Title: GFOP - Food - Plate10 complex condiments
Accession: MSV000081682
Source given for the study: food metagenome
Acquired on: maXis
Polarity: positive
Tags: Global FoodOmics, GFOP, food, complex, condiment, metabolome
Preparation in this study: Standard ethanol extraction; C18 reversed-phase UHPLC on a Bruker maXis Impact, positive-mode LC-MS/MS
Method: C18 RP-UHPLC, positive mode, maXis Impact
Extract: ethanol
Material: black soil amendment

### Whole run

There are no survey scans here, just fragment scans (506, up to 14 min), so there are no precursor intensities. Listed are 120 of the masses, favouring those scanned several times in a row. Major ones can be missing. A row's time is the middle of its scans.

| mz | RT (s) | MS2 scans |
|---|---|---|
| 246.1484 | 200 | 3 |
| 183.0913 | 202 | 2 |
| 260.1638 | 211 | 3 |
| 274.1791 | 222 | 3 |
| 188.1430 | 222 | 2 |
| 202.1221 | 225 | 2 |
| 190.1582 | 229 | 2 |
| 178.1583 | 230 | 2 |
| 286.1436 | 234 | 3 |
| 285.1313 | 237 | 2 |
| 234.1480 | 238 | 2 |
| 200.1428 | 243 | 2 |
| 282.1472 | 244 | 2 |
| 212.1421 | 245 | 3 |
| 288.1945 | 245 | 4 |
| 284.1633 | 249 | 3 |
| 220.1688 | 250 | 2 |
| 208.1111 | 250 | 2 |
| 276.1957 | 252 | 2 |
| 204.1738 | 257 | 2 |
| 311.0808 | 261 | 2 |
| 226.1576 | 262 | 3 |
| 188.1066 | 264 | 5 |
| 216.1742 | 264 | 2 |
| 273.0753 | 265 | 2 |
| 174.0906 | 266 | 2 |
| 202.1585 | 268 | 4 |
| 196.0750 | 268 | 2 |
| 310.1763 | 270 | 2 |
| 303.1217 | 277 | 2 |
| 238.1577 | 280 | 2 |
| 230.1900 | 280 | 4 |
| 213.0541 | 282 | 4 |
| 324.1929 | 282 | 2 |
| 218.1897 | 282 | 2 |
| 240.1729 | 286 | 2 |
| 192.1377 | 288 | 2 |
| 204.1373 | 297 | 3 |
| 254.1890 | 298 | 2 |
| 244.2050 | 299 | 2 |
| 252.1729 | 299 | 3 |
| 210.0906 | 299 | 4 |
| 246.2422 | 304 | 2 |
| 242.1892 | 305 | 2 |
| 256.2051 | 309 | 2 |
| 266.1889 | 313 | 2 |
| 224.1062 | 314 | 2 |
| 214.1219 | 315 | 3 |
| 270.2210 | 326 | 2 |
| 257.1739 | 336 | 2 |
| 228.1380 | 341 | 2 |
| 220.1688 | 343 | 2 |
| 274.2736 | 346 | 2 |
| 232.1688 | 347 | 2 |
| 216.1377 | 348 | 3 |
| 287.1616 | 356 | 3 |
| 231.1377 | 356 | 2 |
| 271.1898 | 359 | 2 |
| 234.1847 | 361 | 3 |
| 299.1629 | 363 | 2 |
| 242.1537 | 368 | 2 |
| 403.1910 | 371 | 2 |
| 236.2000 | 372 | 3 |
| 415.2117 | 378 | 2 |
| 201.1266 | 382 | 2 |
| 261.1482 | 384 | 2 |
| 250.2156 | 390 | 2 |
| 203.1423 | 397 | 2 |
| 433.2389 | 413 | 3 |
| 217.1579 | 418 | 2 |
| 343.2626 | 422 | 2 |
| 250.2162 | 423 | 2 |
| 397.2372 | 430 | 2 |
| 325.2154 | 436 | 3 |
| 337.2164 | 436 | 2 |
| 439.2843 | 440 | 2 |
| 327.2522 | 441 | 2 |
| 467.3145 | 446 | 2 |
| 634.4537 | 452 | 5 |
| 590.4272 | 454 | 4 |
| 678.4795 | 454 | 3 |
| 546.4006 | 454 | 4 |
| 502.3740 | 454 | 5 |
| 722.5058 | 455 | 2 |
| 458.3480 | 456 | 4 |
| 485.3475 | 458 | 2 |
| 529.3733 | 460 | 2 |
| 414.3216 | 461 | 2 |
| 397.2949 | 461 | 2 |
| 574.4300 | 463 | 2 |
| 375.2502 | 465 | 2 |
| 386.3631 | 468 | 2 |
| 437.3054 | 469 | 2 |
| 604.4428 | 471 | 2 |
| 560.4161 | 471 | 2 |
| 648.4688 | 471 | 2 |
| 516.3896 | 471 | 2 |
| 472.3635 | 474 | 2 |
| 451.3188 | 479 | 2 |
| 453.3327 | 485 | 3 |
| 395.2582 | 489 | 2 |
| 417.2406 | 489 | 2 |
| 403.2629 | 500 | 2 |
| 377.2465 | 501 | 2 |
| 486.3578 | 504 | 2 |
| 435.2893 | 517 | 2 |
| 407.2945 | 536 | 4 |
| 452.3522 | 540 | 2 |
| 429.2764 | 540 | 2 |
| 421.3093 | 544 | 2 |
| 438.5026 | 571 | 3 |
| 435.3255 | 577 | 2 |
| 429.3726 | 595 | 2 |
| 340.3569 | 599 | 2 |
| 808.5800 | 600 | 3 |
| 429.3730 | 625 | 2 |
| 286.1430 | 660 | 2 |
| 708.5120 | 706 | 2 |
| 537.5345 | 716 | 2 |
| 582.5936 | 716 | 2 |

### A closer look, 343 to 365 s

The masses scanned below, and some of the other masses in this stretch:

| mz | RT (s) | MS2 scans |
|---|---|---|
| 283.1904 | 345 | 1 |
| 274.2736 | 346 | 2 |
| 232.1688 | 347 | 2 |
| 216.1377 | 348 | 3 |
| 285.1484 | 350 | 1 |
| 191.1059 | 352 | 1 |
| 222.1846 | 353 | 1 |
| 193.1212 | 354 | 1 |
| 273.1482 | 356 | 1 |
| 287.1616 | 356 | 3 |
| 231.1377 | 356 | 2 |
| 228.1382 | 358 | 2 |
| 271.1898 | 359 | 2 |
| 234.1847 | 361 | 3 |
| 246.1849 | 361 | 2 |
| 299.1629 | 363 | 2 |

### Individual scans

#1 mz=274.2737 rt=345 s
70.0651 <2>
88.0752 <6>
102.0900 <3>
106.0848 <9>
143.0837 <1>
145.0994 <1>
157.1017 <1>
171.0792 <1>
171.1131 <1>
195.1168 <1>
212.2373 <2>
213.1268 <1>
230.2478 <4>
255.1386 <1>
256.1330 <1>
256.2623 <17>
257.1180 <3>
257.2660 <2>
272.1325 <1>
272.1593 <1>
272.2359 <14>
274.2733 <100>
C16H36NO2+; most likely C16H35NO2 as [M+H]+. No structure assigned.

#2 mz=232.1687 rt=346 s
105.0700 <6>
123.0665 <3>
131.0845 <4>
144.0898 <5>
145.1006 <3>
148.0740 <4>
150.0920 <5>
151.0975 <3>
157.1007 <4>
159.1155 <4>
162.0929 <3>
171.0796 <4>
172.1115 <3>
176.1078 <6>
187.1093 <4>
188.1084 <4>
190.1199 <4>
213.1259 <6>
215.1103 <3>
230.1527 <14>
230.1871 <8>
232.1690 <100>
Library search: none. No confident formula. Small ions: 172.1115 C12H14N+, 157.1007 C12H13+, 150.0920 C9H12NO+, 145.1006 C11H13+, 105.0700 C8H9+.

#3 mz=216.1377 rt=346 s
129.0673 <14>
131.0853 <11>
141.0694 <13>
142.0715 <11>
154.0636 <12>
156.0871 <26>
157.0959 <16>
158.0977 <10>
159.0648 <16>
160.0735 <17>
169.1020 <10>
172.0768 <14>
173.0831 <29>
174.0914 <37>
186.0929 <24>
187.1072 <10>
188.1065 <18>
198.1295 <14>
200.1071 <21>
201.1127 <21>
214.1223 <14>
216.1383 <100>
Ion formula C14H18NO+; adduct and structure open.

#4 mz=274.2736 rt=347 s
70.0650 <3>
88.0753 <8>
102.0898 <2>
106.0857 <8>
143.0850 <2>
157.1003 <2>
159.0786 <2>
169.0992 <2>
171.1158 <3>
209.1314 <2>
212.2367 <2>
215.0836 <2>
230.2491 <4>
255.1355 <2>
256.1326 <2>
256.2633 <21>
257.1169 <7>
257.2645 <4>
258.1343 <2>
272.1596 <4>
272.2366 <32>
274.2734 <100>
Best ion formula, uncertain: C16H36NO2+.

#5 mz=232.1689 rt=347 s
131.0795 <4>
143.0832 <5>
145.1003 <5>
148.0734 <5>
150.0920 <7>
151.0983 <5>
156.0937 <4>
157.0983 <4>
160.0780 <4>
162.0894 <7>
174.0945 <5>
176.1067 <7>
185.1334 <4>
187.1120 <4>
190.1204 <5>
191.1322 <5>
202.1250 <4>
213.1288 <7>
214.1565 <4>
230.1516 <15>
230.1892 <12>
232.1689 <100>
Best ion formula, uncertain: C15H22NO+.

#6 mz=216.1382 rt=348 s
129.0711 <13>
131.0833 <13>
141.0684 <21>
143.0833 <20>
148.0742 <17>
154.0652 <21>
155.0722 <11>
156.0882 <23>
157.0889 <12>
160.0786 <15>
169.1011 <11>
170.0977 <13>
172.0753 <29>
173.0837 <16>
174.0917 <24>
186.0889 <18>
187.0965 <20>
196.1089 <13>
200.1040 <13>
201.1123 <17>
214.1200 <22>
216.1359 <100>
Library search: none. No confident formula. Precursor loses C3H6 to 174.0917. Small ions: 169.1011 C13H13+.

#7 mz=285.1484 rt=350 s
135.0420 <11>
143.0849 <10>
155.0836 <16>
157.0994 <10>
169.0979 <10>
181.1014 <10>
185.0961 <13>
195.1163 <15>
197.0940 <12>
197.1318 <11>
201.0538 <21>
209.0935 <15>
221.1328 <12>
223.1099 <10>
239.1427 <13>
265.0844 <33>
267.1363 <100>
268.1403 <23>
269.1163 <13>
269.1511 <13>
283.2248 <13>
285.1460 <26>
Ion formula C18H21O3+; adduct and structure open. Confidence 0.98.
Assigned peaks: 285.1460 precursor | 269.1163 C17H17O3+ | 267.1363 C18H19O2+ | 239.1427 C17H19O+ | 221.1328 C17H17+ | 201.0538 C12H9O3+ | 197.1318 C15H17+ | 195.1163 C15H15+ | 185.0961 C13H13O+ | 181.1014 C14H13+ | 143.0849 C11H11+

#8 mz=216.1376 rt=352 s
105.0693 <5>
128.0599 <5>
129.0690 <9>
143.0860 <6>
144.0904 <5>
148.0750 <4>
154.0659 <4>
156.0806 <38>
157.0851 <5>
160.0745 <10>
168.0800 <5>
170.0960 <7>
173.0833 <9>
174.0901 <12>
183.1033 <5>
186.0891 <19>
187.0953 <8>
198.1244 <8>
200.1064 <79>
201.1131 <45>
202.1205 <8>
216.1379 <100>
Best ion formula, uncertain: C14H18NO+. Confidence 0.87.
Assigned peaks: 216.1379 precursor | 200.1064 C13H14NO+ | 174.0901 C11H12NO+ | 173.0833 C11H11NO+• | 170.0960 C12H12N+ | 168.0800 C12H10N+ | 156.0806 C11H10N+ | 154.0659 C11H8N+ | 148.0750 C9H10NO+ | 143.0860 C11H11+ | 129.0690 C10H9+ | 105.0693 C8H9+

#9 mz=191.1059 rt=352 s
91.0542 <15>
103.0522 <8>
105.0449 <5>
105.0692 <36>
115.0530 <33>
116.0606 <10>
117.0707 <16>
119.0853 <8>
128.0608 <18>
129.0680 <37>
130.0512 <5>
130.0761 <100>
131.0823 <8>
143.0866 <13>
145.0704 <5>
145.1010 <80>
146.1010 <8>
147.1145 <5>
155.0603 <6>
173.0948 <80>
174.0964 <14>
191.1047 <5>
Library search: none. No confident formula. Precursor loses H2O to 173.0948, CH2O2 to 145.1010. Small ions: 145.1010 C11H13+, 119.0853 C9H11+, 117.0707 C9H9+, 105.0692 C8H9+, 91.0542 C7H7+.

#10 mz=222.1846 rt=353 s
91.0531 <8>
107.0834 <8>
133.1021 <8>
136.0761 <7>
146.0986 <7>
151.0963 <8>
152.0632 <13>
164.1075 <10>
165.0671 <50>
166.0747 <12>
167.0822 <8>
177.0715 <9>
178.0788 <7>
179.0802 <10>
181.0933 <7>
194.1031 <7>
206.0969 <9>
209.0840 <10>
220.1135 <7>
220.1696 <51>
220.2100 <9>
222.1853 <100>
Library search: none. No confident formula. Small ions: 164.1075 C10H14NO+, 136.0761 C8H10NO+, 133.1021 C10H13+.

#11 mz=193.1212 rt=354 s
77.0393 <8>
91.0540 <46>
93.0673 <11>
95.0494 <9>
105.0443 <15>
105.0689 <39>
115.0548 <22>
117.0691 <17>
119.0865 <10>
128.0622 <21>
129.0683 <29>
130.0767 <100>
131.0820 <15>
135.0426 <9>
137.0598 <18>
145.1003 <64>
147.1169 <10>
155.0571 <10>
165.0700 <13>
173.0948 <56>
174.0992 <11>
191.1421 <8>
Best ion formula, uncertain: C12H17O2+. This scan alone may not settle the call. Confidence 0.87.
Assigned peaks: 147.1169 C11H15+ | 145.1003 C11H13+ | 137.0598 C8H9O2+ | 130.0767 C10H10+• | 128.0622 C10H8+• | 117.0691 C9H9+ | 115.0548 C9H7+ | 105.0689 C8H9+ | 95.0494 C6H7O+ | 91.0540 C7H7+ | 77.0393 C6H5+
Structure candidates for C12H16O2 [M+H]+, most likely first: Senkyunolide A, CCCCC1OC(=O)C2=C1CCC=C2 (0.45) | 3-butan-2-yl-4,5-dihydro-3H-2-benzofuran-1-one, CCC(C)C1OC(=O)C2=C1CCC=C2 (0.04) | not listed (0.51)

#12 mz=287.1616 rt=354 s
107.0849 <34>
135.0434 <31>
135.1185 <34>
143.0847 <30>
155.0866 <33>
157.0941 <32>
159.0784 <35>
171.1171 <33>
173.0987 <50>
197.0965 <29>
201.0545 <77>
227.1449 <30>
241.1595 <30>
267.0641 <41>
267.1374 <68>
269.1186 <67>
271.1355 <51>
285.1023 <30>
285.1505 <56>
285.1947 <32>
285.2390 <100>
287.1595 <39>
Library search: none. No confident formula. Small ions: 143.0847 C11H11+, 107.0849 C8H11+.

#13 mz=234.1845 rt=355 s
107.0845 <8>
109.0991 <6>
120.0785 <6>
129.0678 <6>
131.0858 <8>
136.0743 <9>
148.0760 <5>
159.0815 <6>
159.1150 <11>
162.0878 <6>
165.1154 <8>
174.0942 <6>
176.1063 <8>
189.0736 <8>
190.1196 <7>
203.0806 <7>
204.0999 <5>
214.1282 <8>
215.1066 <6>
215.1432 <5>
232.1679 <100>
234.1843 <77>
Best ion formula, uncertain: C15H24NO+.

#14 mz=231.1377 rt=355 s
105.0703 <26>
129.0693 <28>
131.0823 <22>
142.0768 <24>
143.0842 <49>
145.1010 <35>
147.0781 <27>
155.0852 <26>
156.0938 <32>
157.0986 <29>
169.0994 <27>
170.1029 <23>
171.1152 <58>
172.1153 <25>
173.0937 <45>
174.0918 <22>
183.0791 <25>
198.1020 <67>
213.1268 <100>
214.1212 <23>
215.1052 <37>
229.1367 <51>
Best ion formula, uncertain: C15H19O2+. This spectrum alone may not be enough to confirm it.

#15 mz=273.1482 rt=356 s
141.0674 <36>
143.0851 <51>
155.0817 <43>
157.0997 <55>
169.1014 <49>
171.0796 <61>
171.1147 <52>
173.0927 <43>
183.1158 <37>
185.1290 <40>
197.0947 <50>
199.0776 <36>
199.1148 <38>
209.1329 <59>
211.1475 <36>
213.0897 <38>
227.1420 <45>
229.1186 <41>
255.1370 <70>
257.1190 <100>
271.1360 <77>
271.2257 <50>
Ion formula C17H21O3+; adduct and structure open.

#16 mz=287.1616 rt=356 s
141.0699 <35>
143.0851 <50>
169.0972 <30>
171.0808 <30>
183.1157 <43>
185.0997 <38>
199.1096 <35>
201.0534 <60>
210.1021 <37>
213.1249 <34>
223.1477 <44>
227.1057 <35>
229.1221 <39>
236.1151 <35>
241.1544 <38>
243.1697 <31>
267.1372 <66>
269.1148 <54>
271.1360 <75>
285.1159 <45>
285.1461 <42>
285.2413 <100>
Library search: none. No confident formula.

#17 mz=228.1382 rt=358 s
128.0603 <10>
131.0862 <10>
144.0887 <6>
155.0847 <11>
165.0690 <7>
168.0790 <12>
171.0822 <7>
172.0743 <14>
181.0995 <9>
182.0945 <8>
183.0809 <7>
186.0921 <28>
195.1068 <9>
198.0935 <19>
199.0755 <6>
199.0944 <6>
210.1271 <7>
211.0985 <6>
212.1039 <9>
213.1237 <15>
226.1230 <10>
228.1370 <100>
Best ion formula, uncertain: C15H18NO+.

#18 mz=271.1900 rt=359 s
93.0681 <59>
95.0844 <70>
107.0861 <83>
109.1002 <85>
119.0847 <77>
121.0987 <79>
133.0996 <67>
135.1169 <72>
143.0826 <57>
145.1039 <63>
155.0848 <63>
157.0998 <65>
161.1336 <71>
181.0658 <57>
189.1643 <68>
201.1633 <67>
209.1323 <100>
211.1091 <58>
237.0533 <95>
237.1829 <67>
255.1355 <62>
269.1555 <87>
Ion formula C15H27O4+; adduct and structure open.

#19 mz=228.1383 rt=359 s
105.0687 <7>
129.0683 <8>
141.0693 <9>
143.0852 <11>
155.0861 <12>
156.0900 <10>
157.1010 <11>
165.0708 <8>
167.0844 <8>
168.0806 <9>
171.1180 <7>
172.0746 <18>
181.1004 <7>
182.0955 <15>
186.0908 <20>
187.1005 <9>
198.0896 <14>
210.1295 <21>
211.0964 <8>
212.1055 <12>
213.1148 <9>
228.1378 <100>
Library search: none. No confident formula. Precursor loses C3H6 to 186.0908, C2H6O to 182.0955, C4H8 to 172.0746. Small ions: 157.1010 C12H13+, 155.0861 C12H11+, 143.0852 C11H11+, 141.0693 C11H9+.

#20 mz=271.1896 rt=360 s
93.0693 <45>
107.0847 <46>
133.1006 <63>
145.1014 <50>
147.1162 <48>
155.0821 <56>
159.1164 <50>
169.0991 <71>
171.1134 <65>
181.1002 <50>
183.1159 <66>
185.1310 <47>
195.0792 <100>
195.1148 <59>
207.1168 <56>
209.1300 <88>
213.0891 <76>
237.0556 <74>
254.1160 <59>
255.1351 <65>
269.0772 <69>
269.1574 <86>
Ion formula C15H27O4+; adduct and structure open. This scan alone may not settle the call. Some main peaks are unassigned, so the spectrum may be mixed.

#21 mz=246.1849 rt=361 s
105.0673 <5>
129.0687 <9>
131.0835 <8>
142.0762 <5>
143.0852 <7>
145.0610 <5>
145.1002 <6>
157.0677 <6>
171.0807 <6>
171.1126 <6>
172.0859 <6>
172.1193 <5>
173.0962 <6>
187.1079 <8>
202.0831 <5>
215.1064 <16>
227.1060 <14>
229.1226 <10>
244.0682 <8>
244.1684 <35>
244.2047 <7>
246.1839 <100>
Best ion formula, uncertain: C16H24NO+.

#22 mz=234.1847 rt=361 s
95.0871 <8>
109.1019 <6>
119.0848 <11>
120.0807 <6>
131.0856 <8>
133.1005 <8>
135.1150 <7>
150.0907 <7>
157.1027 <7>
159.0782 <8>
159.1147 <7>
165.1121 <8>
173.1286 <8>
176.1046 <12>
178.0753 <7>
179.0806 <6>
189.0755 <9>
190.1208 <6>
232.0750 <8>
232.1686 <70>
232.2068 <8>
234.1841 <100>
Best ion formula, uncertain: C15H24NO+.

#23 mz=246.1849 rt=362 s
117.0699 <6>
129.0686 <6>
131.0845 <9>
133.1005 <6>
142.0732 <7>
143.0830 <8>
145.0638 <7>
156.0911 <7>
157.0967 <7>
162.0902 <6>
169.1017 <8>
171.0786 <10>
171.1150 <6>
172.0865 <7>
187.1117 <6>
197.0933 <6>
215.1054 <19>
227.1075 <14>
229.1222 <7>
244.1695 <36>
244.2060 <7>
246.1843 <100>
Best ion formula, uncertain: C16H24NO+.

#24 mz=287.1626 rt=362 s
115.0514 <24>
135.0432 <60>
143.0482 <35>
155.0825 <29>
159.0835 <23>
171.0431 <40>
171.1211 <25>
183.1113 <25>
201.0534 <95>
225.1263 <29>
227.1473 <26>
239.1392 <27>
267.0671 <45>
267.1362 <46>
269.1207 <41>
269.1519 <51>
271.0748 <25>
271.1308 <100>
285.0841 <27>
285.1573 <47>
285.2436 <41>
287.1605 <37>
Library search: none. No confident formula. Precursor loses H2O to 269.1519.

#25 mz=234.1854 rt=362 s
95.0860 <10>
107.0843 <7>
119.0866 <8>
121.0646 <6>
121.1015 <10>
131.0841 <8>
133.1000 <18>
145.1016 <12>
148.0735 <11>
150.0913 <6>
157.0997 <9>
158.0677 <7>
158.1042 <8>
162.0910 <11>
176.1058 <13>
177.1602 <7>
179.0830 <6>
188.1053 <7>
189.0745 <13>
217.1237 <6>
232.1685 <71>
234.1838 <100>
Ion formula C15H24NO+; adduct and structure open.

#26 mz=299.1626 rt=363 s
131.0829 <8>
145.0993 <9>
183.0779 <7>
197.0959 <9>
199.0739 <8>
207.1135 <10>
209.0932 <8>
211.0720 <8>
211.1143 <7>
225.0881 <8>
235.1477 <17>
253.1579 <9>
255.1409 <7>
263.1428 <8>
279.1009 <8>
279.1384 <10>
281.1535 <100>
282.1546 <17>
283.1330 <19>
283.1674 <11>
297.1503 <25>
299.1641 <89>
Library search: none. Candidate ion formulas, none certain: C19H23O3+, score 0.69. If right, neutral C19H22O3, [M+H]+. Under C19H23O3+: assigned product ions: 283.1330 C18H19O3+, 281.1535 C19H21O2+, 263.1428 C19H19O+, 253.1579 C18H21O+, 235.1477 C18H19+, 197.0959 C14H13O+.

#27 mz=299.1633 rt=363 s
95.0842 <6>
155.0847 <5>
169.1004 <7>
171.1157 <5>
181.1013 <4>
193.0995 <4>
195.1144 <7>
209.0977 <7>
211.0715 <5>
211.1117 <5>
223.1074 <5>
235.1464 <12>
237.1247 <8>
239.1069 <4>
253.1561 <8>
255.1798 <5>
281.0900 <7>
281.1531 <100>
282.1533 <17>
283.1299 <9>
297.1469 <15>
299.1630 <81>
Best ion formula, uncertain: C19H23O3+. This spectrum alone may not be enough to confirm it. Confidence 0.57.
Assigned peaks: 299.1630 precursor | 281.1531 C19H21O2+ | 239.1069 C16H15O2+ | 235.1464 C18H19+ | 211.1117 C15H15O+ | 181.1013 C14H13+ | 171.1157 C13H15+ | 169.1004 C13H13+ | 155.0847 C12H11+

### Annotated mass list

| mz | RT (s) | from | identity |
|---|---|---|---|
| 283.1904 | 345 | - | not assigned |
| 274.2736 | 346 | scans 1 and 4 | probably C16H35NO2 [M+H]+ |
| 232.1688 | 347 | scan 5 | tentatively C15H22NO+ |
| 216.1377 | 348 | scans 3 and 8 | probably C14H18NO+ |
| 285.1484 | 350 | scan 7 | C18H21O3+ |
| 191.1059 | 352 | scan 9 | not assigned |
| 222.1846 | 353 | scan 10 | not assigned |
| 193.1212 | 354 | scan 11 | tentatively C12H17O2+ |
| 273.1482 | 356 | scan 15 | probably C17H21O3+ |
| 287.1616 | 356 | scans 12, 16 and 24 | not assigned |
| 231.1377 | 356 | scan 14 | tentatively C15H19O2+ |
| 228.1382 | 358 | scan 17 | tentatively C15H18NO+ |
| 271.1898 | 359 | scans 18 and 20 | probably C15H27O4+ |
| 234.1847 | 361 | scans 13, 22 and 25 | tentatively C15H24NO+ |
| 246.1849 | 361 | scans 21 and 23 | tentatively C16H24NO+ |
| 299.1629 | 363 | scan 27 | tentatively C19H23O3+ |